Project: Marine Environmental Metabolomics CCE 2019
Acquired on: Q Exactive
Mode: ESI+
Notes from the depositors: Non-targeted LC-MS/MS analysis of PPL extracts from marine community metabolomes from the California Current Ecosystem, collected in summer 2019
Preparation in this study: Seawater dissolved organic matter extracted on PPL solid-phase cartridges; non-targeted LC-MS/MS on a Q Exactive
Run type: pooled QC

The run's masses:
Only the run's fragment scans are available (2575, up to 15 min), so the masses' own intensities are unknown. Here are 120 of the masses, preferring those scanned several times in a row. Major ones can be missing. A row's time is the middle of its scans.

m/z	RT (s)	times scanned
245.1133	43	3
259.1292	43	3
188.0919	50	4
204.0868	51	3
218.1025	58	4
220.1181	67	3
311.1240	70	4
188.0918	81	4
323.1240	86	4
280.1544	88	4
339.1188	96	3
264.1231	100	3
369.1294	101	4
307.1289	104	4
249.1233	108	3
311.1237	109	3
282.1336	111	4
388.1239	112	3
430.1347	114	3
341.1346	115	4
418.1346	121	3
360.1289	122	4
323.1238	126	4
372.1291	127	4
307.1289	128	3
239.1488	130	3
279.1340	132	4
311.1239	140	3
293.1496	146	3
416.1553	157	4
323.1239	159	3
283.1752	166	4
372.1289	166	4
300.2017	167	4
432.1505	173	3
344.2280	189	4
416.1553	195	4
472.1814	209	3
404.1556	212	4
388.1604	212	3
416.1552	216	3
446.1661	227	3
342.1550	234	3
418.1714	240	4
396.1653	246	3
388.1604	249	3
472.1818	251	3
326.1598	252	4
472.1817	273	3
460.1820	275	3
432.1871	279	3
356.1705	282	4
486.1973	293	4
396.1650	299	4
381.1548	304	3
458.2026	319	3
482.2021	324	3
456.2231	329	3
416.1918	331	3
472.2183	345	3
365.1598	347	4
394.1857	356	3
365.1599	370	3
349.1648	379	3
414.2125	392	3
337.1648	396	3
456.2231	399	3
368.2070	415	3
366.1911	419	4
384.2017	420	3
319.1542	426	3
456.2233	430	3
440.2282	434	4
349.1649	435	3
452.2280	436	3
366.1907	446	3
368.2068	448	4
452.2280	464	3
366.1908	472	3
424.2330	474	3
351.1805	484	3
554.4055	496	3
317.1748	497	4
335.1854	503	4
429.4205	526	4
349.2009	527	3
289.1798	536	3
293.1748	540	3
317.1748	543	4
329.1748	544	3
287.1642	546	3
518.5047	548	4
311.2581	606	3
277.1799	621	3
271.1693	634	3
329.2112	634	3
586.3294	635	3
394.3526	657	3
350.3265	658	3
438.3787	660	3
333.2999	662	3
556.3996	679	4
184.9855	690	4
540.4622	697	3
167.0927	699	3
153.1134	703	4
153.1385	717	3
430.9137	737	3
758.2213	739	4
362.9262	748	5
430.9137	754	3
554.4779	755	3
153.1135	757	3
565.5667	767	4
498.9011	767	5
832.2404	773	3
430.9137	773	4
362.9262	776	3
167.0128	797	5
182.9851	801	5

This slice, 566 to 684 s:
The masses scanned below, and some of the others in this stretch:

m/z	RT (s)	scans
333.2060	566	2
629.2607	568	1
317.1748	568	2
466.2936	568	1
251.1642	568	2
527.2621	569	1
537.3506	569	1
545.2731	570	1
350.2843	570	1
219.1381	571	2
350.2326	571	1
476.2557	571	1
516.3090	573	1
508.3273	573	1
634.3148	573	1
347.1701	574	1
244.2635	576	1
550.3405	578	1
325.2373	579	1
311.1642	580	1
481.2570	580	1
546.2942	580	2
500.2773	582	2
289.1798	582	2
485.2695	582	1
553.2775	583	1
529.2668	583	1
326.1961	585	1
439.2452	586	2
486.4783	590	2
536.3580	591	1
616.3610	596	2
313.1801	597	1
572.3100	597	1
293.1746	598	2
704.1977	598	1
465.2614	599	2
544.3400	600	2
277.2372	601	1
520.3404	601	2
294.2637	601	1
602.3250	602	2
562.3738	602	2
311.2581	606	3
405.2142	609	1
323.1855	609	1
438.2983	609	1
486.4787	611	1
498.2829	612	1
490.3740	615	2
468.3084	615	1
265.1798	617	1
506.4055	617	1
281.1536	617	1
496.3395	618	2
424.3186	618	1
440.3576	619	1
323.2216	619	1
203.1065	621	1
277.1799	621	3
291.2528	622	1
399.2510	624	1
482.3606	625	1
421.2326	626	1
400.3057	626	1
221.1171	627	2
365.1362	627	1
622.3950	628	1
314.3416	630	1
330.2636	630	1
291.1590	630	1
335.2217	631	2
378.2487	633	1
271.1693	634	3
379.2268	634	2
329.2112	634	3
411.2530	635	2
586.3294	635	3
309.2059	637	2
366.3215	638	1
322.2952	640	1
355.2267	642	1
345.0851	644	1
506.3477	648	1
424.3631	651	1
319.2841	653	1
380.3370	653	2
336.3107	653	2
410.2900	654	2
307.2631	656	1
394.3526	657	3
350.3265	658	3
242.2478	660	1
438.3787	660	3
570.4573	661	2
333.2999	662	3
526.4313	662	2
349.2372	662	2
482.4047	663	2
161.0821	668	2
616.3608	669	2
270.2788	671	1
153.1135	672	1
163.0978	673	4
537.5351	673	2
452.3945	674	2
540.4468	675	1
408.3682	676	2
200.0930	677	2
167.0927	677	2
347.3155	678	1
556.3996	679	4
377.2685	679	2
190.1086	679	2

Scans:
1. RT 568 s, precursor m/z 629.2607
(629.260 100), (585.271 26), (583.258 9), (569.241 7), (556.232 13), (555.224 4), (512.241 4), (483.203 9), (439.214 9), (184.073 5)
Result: Likely formula C34H36N4O8 ([M+H]+, ion C34H37N4O8+).
Peak formulas, by exact mass:
- 555.224 C31H31N4O6+ (loss of C3H6O2)
- 556.232 C31H32N4O6+•
- 569.241 C32H33N4O6+ (loss of C2H4O2)
- 583.258 C33H35N4O6+ (loss of CH2O2)
- 585.271 C33H37N4O6+ (loss of CO2)
- 629.260 C34H37N4O8+ (precursor)

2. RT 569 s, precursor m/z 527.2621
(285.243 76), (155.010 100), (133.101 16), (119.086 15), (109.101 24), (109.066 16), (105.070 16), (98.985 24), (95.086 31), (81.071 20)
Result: Probably LPI 14:0, C23H45O12P, as [M+H-H2O]+.
Peak formulas, by exact mass:
- 81.071 C6H9+
- 95.086 C7H11+
- 98.985 H4O4P+
- 105.070 C8H9+
- 109.066 C7H9O+
- 109.101 C8H13+
- 119.086 C9H11+
- 155.010 C3H8O5P+
- 285.243 C17H33O3+

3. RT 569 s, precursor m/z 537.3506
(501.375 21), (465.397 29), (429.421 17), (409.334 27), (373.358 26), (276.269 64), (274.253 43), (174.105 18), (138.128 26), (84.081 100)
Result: Precursor loses HCl to 501.375. Fragments with one fitting formula: 138.128 C9H16N+, 84.081 C5H10N+. Often a marker: 84.081 (lysine or pipecolate immonium); isomers are possible. No formula scored well. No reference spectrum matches.

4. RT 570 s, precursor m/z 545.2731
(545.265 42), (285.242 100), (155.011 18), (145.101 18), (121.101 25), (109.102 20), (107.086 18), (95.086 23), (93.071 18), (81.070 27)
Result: Appears at about the same time as scan 2, and the two masses fit one molecule, C23H45O12P, as [M+H-H2O]+ there and [M+H]+ here. The ion is then C23H46O12P+.
Peak formulas, by exact mass:
- 81.070 C6H9+
- 93.071 C7H9+
- 95.086 C7H11+
- 107.086 C8H11+
- 109.102 C8H13+
- 121.101 C9H13+
- 155.011 C3H8O5P+

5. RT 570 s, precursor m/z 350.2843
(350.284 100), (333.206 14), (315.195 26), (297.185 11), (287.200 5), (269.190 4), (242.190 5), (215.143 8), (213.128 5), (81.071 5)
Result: Fragments with one fitting formula: 81.071 C6H9+. No formula scored well. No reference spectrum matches.

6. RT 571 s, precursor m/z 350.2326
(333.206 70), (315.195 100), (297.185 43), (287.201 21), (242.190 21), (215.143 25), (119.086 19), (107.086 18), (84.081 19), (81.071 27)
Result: Ion formula C20H32NO4+; adduct and structure open.
Peak formulas, by exact mass:
- 81.071 C6H9+
- 107.086 C8H11+
- 119.086 C9H11+
- 215.143 C15H19O+
- 242.190 C17H24N+
- 287.201 C19H27O2+ (loss of CH5NO2)

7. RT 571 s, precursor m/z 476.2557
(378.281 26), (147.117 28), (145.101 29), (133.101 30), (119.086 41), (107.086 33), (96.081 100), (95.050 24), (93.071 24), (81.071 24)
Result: Fragments with one fitting formula: 147.117 C11H15+, 119.086 C9H11+, 107.086 C8H11+, 96.081 C6H10N+, 95.050 C6H7O+, 93.071 C7H9+, 81.071 C6H9+. Formula candidates: C26H39NO5P+, score 0.24. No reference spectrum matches.

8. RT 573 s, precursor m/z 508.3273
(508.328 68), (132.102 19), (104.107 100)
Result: Tentatively CCC=CCC=CCC=CCC=CCC=CCC(=O)OCC(O)COC(OCC[N+](C)(C)C)C(=O)[O-] or a related isomer (C28H45NO7, [M+H]+).
Peak formulas, by exact mass:
- 104.107 C5H14NO+
- 132.102 C6H14NO2+
- 508.328 C28H46NO7+ (precursor)

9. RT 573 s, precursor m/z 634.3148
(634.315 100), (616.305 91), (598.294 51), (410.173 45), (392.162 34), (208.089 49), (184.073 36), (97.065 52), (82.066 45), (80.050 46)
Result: Precursor loses H2O to 616.305. Fragments with one fitting formula: 97.065 C6H9O+, 82.066 C5H8N+, 80.050 C5H6N+. Formula candidates: C38H45NNaO6+, score 0.23. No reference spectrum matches.

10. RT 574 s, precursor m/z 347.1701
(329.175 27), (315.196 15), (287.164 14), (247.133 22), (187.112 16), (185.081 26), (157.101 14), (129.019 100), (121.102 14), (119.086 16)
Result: Best ion formula, uncertain: C16H27O8+.
Peak formulas, by exact mass:
- 119.086 C9H11+
- 121.102 C9H13+
- 129.019 C5H5O4+
- 157.101 C12H13+
- 185.081 C9H13O4+
- 187.112 C13H15O+

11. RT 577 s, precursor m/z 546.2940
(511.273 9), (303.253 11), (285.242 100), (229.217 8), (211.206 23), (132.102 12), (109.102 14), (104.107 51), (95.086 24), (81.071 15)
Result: Ion formula C23H48NO11S+; adduct and structure open. This scan alone may not settle the call.
Peak formulas, by exact mass:
- 81.071 C6H9+
- 95.086 C7H11+
- 109.102 C8H13+
- 211.206 C14H27O+
- 229.217 C14H29O2+
- 285.242 C17H33O3+

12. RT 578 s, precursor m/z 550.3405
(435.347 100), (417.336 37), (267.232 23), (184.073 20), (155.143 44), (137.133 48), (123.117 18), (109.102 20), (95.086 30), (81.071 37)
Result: Likely formula C27H48O8S ([M+NH4]+, ion C27H52NO8S+).
Peak formulas, by exact mass:
- 81.071 C6H9+
- 95.086 C7H11+
- 109.102 C8H13+
- 123.117 C9H15+
- 137.133 C10H17+
- 155.143 C10H19O+
- 267.232 C17H31O2+

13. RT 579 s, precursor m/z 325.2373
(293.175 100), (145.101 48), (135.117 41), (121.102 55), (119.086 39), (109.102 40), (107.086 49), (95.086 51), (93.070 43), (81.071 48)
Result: Likely formula C19H32O4 ([M+H]+, ion C19H33O4+).
Peak formulas, by exact mass:
- 81.071 C6H9+
- 93.070 C7H9+
- 95.086 C7H11+
- 107.086 C8H11+
- 109.102 C8H13+
- 119.086 C9H11+
- 121.102 C9H13+
- 135.117 C10H15+

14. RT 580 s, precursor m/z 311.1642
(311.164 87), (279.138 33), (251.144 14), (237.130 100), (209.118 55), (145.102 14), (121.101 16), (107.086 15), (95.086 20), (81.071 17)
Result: Ion formula C20H23O3+; adduct and structure open.
Peak formulas, by exact mass:
- 81.071 C6H9+
- 95.086 C7H11+
- 107.086 C8H11+
- 121.101 C9H13+
- 209.118 C12H17O3+
- 251.144 C18H19O+ (loss of C2H4O2)
- 311.164 C20H23O3+ (precursor)

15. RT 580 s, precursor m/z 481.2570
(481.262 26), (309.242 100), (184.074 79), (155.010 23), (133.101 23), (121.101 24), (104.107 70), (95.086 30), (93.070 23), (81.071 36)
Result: Fragments with one fitting formula: 121.101 C9H13+, 104.107 C5H14NO+, 95.086 C7H11+, 93.070 C7H9+, 81.071 C6H9+. Often a marker: 104.107 (choline); isomers are possible. No formula scored well. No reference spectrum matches.

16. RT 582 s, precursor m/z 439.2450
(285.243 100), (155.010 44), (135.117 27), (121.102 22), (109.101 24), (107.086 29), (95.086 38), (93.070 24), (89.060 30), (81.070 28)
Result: A weak lead: LPG 14:0, C20H41O9P, [M+H-H2O]+.
Peak formulas, by exact mass:
- 81.070 C6H9+
- 89.060 C4H9O2+
- 93.070 C7H9+
- 95.086 C7H11+
- 107.086 C8H11+
- 109.101 C8H13+
- 121.102 C9H13+
- 135.117 C10H15+
- 155.010 C3H8O5P+
- 285.243 C17H33O3+

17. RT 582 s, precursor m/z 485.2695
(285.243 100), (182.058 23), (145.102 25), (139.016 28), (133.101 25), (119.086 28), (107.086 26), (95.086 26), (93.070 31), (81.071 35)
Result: Fragments with one fitting formula: 119.086 C9H11+, 107.086 C8H11+, 95.086 C7H11+, 93.070 C7H9+, 81.071 C6H9+. No formula scored well. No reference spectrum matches.

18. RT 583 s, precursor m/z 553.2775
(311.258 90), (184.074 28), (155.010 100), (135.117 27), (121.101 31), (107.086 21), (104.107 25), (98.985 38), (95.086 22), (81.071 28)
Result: Fragments with one fitting formula: 135.117 C10H15+, 121.101 C9H13+, 107.086 C8H11+, 104.107 C5H14NO+, 95.086 C7H11+, 81.071 C6H9+. Often a marker: 104.107 (choline); isomers are possible. No formula scored well. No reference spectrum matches.

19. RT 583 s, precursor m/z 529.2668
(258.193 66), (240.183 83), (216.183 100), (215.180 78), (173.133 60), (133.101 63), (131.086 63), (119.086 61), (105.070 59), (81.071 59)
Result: Best ion formula, uncertain: C23H45O11S+. This ion alone may not settle the call.
Peak formulas, by exact mass:
- 81.071 C6H9+
- 105.070 C8H9+
- 119.086 C9H11+
- 131.086 C10H11+
- 173.133 C13H17+
- 215.180 C16H23+

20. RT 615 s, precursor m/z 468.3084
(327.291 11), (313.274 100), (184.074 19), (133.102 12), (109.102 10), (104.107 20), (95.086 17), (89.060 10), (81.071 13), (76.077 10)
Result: Best ion formula, uncertain: C22H47NO7P+.
Peak formulas, by exact mass:
- 76.077 C3H10NO+
- 81.071 C6H9+
- 89.060 C4H9O2+
- 95.086 C7H11+
- 104.107 C5H14NO+
- 109.102 C8H13+
- 184.074 C5H15NO4P+
- 313.274 C19H37O3+
- 327.291 C20H39O3+

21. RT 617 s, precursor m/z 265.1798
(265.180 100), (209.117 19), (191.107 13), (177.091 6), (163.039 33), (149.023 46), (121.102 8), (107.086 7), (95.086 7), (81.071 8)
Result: Ion formula C16H25O3+; adduct and structure open.
Peak formulas, by exact mass:
- 81.071 C6H9+
- 95.086 C7H11+
- 107.086 C8H11+
- 121.102 C9H13+
- 177.091 C11H13O2+ (loss of C5H12O)
- 191.107 C12H15O2+ (loss of C4H10O)
- 265.180 C16H25O3+ (precursor)

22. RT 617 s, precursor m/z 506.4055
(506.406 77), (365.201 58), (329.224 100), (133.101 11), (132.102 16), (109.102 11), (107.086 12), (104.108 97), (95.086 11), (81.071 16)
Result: Fragments with one fitting formula: 132.102 C6H14NO2+, 109.102 C8H13+, 107.086 C8H11+, 104.108 C5H14NO+, 95.086 C7H11+, 81.071 C6H9+. Often a marker: 104.108 (choline); isomers are possible. No formula scored well. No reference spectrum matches.

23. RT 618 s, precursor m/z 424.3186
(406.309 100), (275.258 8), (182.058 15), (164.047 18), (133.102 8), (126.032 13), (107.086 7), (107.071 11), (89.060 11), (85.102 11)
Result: Likely formula C21H46NO5P ([M+H]+, ion C21H47NO5P+).
Chance of each structure for C21H46NO5P [M+H]+:
- 0.17 CCCCCCCCCCCCCCCCOCC(O)COP(=O)(O)CCN (in silico)
- 0.83 other
Peak formulas, by exact mass:
- 85.102 C6H13+
- 107.086 C8H11+
- 126.032 C2H9NO3P+
- 164.047 C5H11NO3P+
- 182.058 C5H13NO4P+
- 406.309 C21H45NO4P+ (loss of H2O)

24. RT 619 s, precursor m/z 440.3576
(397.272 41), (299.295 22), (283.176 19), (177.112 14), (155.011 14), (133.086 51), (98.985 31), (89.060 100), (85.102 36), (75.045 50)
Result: Best ion formula, uncertain: C22H50NO7+.
Chance of each structure for C22H46O7 [M+NH4]+:
- 0.43 CCCCCCCCCCOCCOCCOCCOCCOCCOCCO
- 0.57 other
Peak formulas, by exact mass:
- 75.045 C3H7O2+
- 85.102 C6H13+
- 89.060 C4H9O2+
- 177.112 C8H17O4+
- 283.176 C12H27O7+
- 299.295 C19H39O2+

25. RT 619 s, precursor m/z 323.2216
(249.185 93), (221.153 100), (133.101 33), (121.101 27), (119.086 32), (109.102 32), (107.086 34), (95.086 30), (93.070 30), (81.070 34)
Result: Likely formula C19H30O4 ([M+H]+, ion C19H31O4+).
Peak formulas, by exact mass:
- 81.070 C6H9+
- 93.070 C7H9+
- 95.086 C7H11+
- 107.086 C8H11+
- 109.102 C8H13+
- 119.086 C9H11+
- 121.101 C9H13+
- 221.153 C14H21O2+
- 249.185 C16H25O2+ (loss of C3H6O2)

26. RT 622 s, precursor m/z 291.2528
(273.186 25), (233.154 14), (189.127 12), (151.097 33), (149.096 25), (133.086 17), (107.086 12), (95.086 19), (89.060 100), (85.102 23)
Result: Tentatively 2-[2-(2-decoxyethoxy)ethoxy]ethanol, CCCCCCCCCCOCCOCCOCCO or a related isomer (C16H34O4, [M+H]+).
Chance of each structure for C16H34O4 [M+H]+:
- 0.41 2-[2-(2-decoxyethoxy)ethoxy]ethanol, CCCCCCCCCCOCCOCCOCCO
- 0.59 other
Peak formulas, by exact mass:
- 85.102 C6H13+
- 95.086 C7H11+
- 107.086 C8H11+
- 151.097 C6H15O4+

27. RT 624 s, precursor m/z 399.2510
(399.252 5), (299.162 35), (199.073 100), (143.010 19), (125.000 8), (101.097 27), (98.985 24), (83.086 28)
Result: Putatively Tri(butoxyethyl)phosphate (C18H39O7P, [M+H]+): CCCCOCCOP(=O)(OCCOCCCC)OCCOCCCC. Belongs to Organic acids and derivatives / Organic phosphoric acids and derivatives.
Peak formulas, by exact mass:
- 83.086 C6H11+
- 98.985 H4O4P+
- 101.097 C6H13O+ from *CCOCCCC
- 125.000 C2H6O4P+
- 143.010 C2H8O5P+
- 199.073 C6H16O5P+
- 299.162 C12H28O6P+ from *OP(=O)(OCCOCCCC)OCCOCCCC
- 399.252 C18H40O7P+ (precursor)

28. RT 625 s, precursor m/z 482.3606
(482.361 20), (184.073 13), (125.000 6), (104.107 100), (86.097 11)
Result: Probably LPC O-16:0, C24H52NO6P, as [M+H]+.
Peak formulas, by exact mass:
- 86.097 C5H12N+
- 104.107 C5H14NO+
- 125.000 C2H6O4P+
- 184.073 C5H15NO4P+
- 482.361 C24H53NO6P+ (precursor)

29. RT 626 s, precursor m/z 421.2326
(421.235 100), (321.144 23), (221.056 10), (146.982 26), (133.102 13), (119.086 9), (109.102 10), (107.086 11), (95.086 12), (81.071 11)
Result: Comes out with scan 27, and the two masses fit one molecule, C18H39O7P, as [M+H]+ there and [M+Na]+ here. [M+Na]+ of C18H39O7P; probably Tri(butoxyethyl)phosphate, CCCCOCCOP(=O)(OCCOCCCC)OCCOCCCC or a near isomer.
Chance of each structure for C18H39O7P [M+Na]+:
- 0.13 Tri(butoxyethyl)phosphate, CCCCOCCOP(=O)(OCCOCCCC)OCCOCCCC
- 0.87 other
Peak formulas, by exact mass:
- 81.071 C6H9+
- 95.086 C7H11+
- 107.086 C8H11+
- 109.102 C8H13+
- 119.086 C9H11+
- 146.982 C2H5NaO4P+
- 221.056 C6H15NaO5P+
- 321.144 C12H27NaO6P+
- 421.235 C18H39NaO7P+ (precursor)

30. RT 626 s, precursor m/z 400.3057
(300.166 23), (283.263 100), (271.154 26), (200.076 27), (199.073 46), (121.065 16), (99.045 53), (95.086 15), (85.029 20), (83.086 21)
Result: Tentatively Triton X-45(n=4), CC(C)(C)CC(C)(C)c1ccc(OCCOCCOCCOCCO)cc1 or a related isomer (C22H38O5, [M+NH4]+).
Chance of each structure for C22H38O5 [M+NH4]+:
- 0.33 Triton X-45(n=4), CC(C)(C)CC(C)(C)c1ccc(OCCOCCOCCOCCO)cc1
- 0.67 other
Peak formulas, by exact mass:
- 83.086 C6H11+
- 85.029 C4H5O2+
- 95.086 C7H11+
- 99.045 C5H7O2+
- 121.065 C8H9O+
- 271.154 C14H23O5+
- 283.263 C18H35O2+

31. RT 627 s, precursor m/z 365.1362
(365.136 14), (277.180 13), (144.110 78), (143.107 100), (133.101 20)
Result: Likely formula C20H22O5 ([M+Na]+, ion C20H22NaO5+).
Peak formulas, by exact mass:
- 143.107 C8H15O2+
- 365.136 C20H22NaO5+ (precursor)

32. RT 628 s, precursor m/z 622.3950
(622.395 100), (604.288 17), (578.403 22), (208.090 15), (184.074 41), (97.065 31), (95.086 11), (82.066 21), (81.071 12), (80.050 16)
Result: Fragments with one fitting formula: 97.065 C6H9O+, 95.086 C7H11+, 82.066 C5H8N+, 80.050 C5H6N+. No formula scored well. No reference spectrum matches.

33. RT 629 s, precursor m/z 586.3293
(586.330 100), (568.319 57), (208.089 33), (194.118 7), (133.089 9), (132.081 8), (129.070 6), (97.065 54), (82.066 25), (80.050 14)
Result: Fragments with one fitting formula: 132.081 C9H10N+, 129.070 C10H9+, 97.065 C6H9O+, 82.066 C5H8N+, 80.050 C5H6N+. Formula candidates: C35H44N3O5+, score 0.14. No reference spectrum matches.

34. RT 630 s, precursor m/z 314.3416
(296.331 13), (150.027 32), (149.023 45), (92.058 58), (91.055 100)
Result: Best ion formula, uncertain: C20H44NO+. This scan alone may not settle the call. Much of the strong signal is not assigned to this ion.

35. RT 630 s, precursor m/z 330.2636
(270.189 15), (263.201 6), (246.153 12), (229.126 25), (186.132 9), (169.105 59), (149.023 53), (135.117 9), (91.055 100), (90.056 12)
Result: Best ion formula, uncertain: C18H36NO4+.

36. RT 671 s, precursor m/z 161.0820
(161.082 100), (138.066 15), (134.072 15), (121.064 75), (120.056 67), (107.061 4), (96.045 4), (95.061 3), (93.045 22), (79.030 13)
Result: Ion formula C8H9N4+; adduct and structure open.
Peak formulas, by exact mass:
- 79.030 C4H3N2+ (loss of C4H6N2)
- 93.045 C5H5N2+ (loss of C3H4N2)
- 95.061 C5H7N2+ (loss of C3H2N2)
- 107.061 C6H7N2+ (loss of C2H2N2)
- 120.056 C6H6N3+ (loss of C2H3N)
- 121.064 C6H7N3+•
- 134.072 C7H8N3+ (loss of HCN)
- 161.082 C8H9N4+ (precursor)

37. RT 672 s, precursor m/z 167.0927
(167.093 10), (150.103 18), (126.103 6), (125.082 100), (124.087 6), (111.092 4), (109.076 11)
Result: Likely formula C7H10N4O ([M+H]+, ion C7H11N4O+).
Chance of each structure for C7H10N4O [M+H]+:
- 0.06 CC(=O)Nc1nc(C)nc(C)n1 (in silico)
- 0.05 CC(=O)Nc1nnc(C)c(C)n1 (in silico)
- 0.04 N-[6-(methylamino)pyrimidin-4-yl]acetamide, CNc1cc(NC(C)=O)ncn1
- 0.85 other
Peak formulas, by exact mass:
- 109.076 C6H9N2+ (loss of CH2N2O)
- 111.092 C6H11N2+ (loss of CN2O)
- 124.087 C6H10N3+ (loss of HNCO)
- 125.082 C5H9N4+ (loss of C2H2O)
- 167.093 C7H11N4O+ (precursor)

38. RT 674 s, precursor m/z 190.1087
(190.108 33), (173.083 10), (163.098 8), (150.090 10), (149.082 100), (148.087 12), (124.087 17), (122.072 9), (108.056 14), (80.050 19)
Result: Ion formula C9H12N5+; adduct and structure open.
Peak formulas, by exact mass:
- 80.050 C5H6N+
- 108.056 C5H6N3+ (loss of C4H6N2)
- 122.072 C6H8N3+ (loss of C3H4N2)
- 124.087 C6H10N3+ (loss of C3H2N2)
- 148.087 C8H10N3+ (loss of CH2N2)
- 149.082 C7H9N4+ (loss of C2H3N)
- 150.090 C7H10N4+•
- 163.098 C8H11N4+ (loss of HCN)
- 173.083 C9H9N4+ (loss of NH3)
- 190.108 C9H12N5+ (precursor)

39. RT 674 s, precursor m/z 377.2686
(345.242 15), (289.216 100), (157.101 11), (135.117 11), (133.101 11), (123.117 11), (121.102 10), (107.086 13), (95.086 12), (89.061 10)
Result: Likely formula C23H36O4 ([M+H]+, ion C23H37O4+).
Chance of each structure for C23H36O4 [M+H]+:
- 0.12 C=C1C2CCC3(CCC4C(C)(C(=O)OC)CCCC4(C)C3C2)C1OCOC
- 0.88 other
Peak formulas, by exact mass:
- 95.086 C7H11+
- 107.086 C8H11+
- 121.102 C9H13+
- 123.117 C9H15+
- 135.117 C10H15+
- 157.101 C12H13+
- 289.216 C19H29O2+ (loss of C4H8O2)

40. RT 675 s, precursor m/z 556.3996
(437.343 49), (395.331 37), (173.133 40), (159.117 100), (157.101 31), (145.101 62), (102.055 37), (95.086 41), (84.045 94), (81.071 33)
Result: Ion formula C34H54NO5+; adduct and structure open.
Peak formulas, by exact mass:
- 81.071 C6H9+
- 84.045 C4H6NO+
- 95.086 C7H11+
- 102.055 C4H8NO2+
- 157.101 C12H13+
- 159.117 C12H15+
- 173.133 C13H17+
- 395.331 C28H43O+
- 437.343 C30H45O2+

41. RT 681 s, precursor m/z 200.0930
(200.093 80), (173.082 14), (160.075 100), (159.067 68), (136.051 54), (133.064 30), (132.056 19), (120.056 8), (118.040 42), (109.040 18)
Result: Ion formula C10H10N5+; adduct and structure open.
Peak formulas, by exact mass:
- 118.040 C6H4N3+ (loss of C4H6N2)
- 120.056 C6H6N3+ (loss of C4H4N2)
- 132.056 C7H6N3+ (loss of C3H4N2)
- 133.064 C7H7N3+•
- 159.067 C8H7N4+ (loss of C2H3N)
- 160.075 C8H8N4+•
- 173.082 C9H9N4+ (loss of HCN)
- 200.093 C10H10N5+ (precursor)

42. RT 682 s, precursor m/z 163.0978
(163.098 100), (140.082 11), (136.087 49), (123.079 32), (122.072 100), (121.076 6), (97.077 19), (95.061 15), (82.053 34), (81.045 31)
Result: Ion formula C8H11N4+; adduct and structure open.
Peak formulas, by exact mass:
- 81.045 C4H5N2+ (loss of C4H6N2)
- 95.061 C5H7N2+ (loss of C3H4N2)
- 97.077 C5H9N2+ (loss of C3H2N2)
- 121.076 C7H9N2+ (loss of CH2N2)
- 122.072 C6H8N3+ (loss of C2H3N)
- 123.079 C6H9N3+•
- 136.087 C7H10N3+ (loss of HCN)
- 163.098 C8H11N4+ (precursor)

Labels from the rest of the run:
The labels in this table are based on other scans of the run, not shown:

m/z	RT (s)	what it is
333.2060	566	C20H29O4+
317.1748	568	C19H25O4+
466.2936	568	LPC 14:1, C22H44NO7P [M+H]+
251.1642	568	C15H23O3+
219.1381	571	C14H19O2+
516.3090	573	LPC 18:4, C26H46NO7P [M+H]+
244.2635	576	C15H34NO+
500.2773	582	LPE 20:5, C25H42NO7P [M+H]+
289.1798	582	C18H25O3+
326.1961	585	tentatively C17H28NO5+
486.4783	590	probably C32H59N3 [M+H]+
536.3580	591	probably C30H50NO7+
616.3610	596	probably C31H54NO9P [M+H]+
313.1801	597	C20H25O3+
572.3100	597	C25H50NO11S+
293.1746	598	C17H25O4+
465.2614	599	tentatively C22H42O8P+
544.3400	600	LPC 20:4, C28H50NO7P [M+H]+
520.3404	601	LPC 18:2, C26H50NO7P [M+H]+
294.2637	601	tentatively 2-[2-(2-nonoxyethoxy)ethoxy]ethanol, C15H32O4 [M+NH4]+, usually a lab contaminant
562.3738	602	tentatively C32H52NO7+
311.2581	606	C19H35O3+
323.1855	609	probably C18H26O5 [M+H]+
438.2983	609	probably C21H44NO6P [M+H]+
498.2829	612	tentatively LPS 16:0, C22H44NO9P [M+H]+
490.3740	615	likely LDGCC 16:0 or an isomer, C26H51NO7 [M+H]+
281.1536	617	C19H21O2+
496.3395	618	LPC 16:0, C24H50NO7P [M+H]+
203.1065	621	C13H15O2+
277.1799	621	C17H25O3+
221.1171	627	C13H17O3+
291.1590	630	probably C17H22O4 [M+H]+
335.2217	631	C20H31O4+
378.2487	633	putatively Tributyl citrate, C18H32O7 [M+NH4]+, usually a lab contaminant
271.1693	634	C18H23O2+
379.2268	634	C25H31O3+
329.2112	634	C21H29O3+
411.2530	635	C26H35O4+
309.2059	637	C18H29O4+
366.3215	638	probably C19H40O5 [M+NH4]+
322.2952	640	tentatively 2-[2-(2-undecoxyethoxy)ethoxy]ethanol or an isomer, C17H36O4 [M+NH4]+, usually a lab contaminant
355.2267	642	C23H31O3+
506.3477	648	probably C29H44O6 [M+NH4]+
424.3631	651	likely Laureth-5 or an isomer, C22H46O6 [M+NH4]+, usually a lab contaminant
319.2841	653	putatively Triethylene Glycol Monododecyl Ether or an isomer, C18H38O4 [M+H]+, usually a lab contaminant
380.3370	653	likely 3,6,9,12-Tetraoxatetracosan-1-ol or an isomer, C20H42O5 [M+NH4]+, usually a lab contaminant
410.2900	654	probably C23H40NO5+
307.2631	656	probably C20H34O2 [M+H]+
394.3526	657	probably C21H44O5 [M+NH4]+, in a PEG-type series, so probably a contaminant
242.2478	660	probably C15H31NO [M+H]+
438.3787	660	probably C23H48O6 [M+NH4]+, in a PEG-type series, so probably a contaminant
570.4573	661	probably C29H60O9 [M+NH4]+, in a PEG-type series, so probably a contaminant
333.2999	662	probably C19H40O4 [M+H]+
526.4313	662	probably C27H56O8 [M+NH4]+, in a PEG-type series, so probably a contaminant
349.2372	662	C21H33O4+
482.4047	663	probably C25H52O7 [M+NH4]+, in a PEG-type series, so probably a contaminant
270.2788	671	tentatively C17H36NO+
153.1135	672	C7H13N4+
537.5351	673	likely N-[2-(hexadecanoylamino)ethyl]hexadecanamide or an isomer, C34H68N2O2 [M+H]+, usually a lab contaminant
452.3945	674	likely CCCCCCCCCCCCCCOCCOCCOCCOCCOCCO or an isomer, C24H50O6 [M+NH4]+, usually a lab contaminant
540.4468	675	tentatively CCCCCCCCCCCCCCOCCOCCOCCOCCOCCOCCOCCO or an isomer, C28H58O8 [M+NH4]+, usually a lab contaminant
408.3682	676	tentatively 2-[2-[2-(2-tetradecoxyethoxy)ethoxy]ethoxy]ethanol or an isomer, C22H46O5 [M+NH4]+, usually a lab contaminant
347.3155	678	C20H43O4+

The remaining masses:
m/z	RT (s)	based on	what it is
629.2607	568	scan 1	probably C34H36N4O8 [M+H]+
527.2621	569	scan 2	likely LPI 14:0, C23H45O12P [M+H-H2O]+
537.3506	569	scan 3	no label
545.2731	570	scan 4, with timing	probably [M+H]+ of the molecule that gives 527.2621 (likely LPI 14:0)
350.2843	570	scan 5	no label
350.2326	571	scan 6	C20H32NO4+
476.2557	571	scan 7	no label
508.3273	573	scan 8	tentatively CCC=CCC=CCC=CCC=CCC=CCC(=O)OCC(O)COC(OCC[N+](C)(C)C)C(=O)[O-] or an isomer, C28H45NO7 [M+H]+
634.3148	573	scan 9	no label
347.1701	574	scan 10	tentatively C16H27O8+
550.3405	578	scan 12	probably C27H48O8S [M+NH4]+
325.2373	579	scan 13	probably C19H32O4 [M+H]+
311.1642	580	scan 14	C20H23O3+
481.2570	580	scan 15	no label
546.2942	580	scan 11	probably C23H48NO11S+
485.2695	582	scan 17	no label
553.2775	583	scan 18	no label
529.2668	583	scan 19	tentatively C23H45O11S+
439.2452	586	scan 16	tentatively LPG 14:0, C20H41O9P [M+H-H2O]+
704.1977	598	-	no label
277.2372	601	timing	probably [M+H]+ of the molecule that gives 294.2637 (tentatively 2-[2-(2-nonoxyethoxy)ethoxy]ethanol), usually a lab contaminant
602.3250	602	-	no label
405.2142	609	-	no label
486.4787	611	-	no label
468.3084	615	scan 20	tentatively C22H47NO7P+
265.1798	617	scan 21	C16H25O3+
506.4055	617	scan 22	no label
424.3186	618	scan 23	probably C21H46NO5P [M+H]+
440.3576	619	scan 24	tentatively C22H50NO7+
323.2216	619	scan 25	probably C19H30O4 [M+H]+
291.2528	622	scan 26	tentatively 2-[2-(2-decoxyethoxy)ethoxy]ethanol or an isomer, C16H34O4 [M+H]+, usually a lab contaminant
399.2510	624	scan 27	putatively Tri(butoxyethyl)phosphate, C18H39O7P [M+H]+, usually a lab contaminant
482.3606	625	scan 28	likely LPC O-16:0, C24H52NO6P [M+H]+
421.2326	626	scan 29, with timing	probably [M+Na]+ of the molecule that gives 399.2510 (putatively Tri(butoxyethyl)phosphate), usually a lab contaminant
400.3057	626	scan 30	tentatively Triton X-45(n=4) or an isomer, C22H38O5 [M+NH4]+, usually a lab contaminant
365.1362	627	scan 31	probably C20H22O5 [M+Na]+
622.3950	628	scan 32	no label
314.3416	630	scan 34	tentatively C20H44NO+ (the spectrum may be mixed)
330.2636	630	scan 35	tentatively C18H36NO4+
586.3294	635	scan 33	no label
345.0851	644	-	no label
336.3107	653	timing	probably [M+NH4]+ of the molecule that gives 319.2841 (putatively Triethylene Glycol Monododecyl Ether or an isomer), usually a lab contaminant
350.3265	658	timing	probably [M+NH4]+ of the molecule that gives 333.2999 (C19H40O4)
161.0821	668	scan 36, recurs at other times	C8H9N4+ (perhaps background, or a peak's tail)
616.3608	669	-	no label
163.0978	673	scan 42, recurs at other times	C8H11N4+ (perhaps background, or a peak's tail)
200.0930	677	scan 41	C10H10N5+
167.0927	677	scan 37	probably C7H10N4O [M+H]+
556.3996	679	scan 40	C34H54NO5+
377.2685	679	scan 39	probably C23H36O4 [M+H]+
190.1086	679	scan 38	C9H12N5+

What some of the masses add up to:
- At 569 s, 2 masses probably come from one molecule, likely LPI 14:0 (C23H45O12P): 527.2621 [M+H-H2O]+ and 545.2731 [M+H]+.
- At 601 s, 2 masses probably come from one molecule, tentatively 2-[2-(2-nonoxyethoxy)ethoxy]ethanol (C15H32O4), usually a lab contaminant: 294.2637 [M+NH4]+ and 277.2372 [M+H]+.
- At 624 s, 2 masses probably come from one molecule, putatively Tri(butoxyethyl)phosphate (C18H39O7P), usually a lab contaminant: 399.2510 [M+H]+ and 421.2326 [M+Na]+.
- At 653 s, 2 masses probably come from one molecule, putatively Triethylene Glycol Monododecyl Ether or an isomer (C18H38O4), usually a lab contaminant: 319.2841 [M+H]+ and 336.3107 [M+NH4]+.
- At 662 s, 2 masses probably come from one molecule, C19H40O4: 333.2999 [M+H]+ and 350.3265 [M+NH4]+.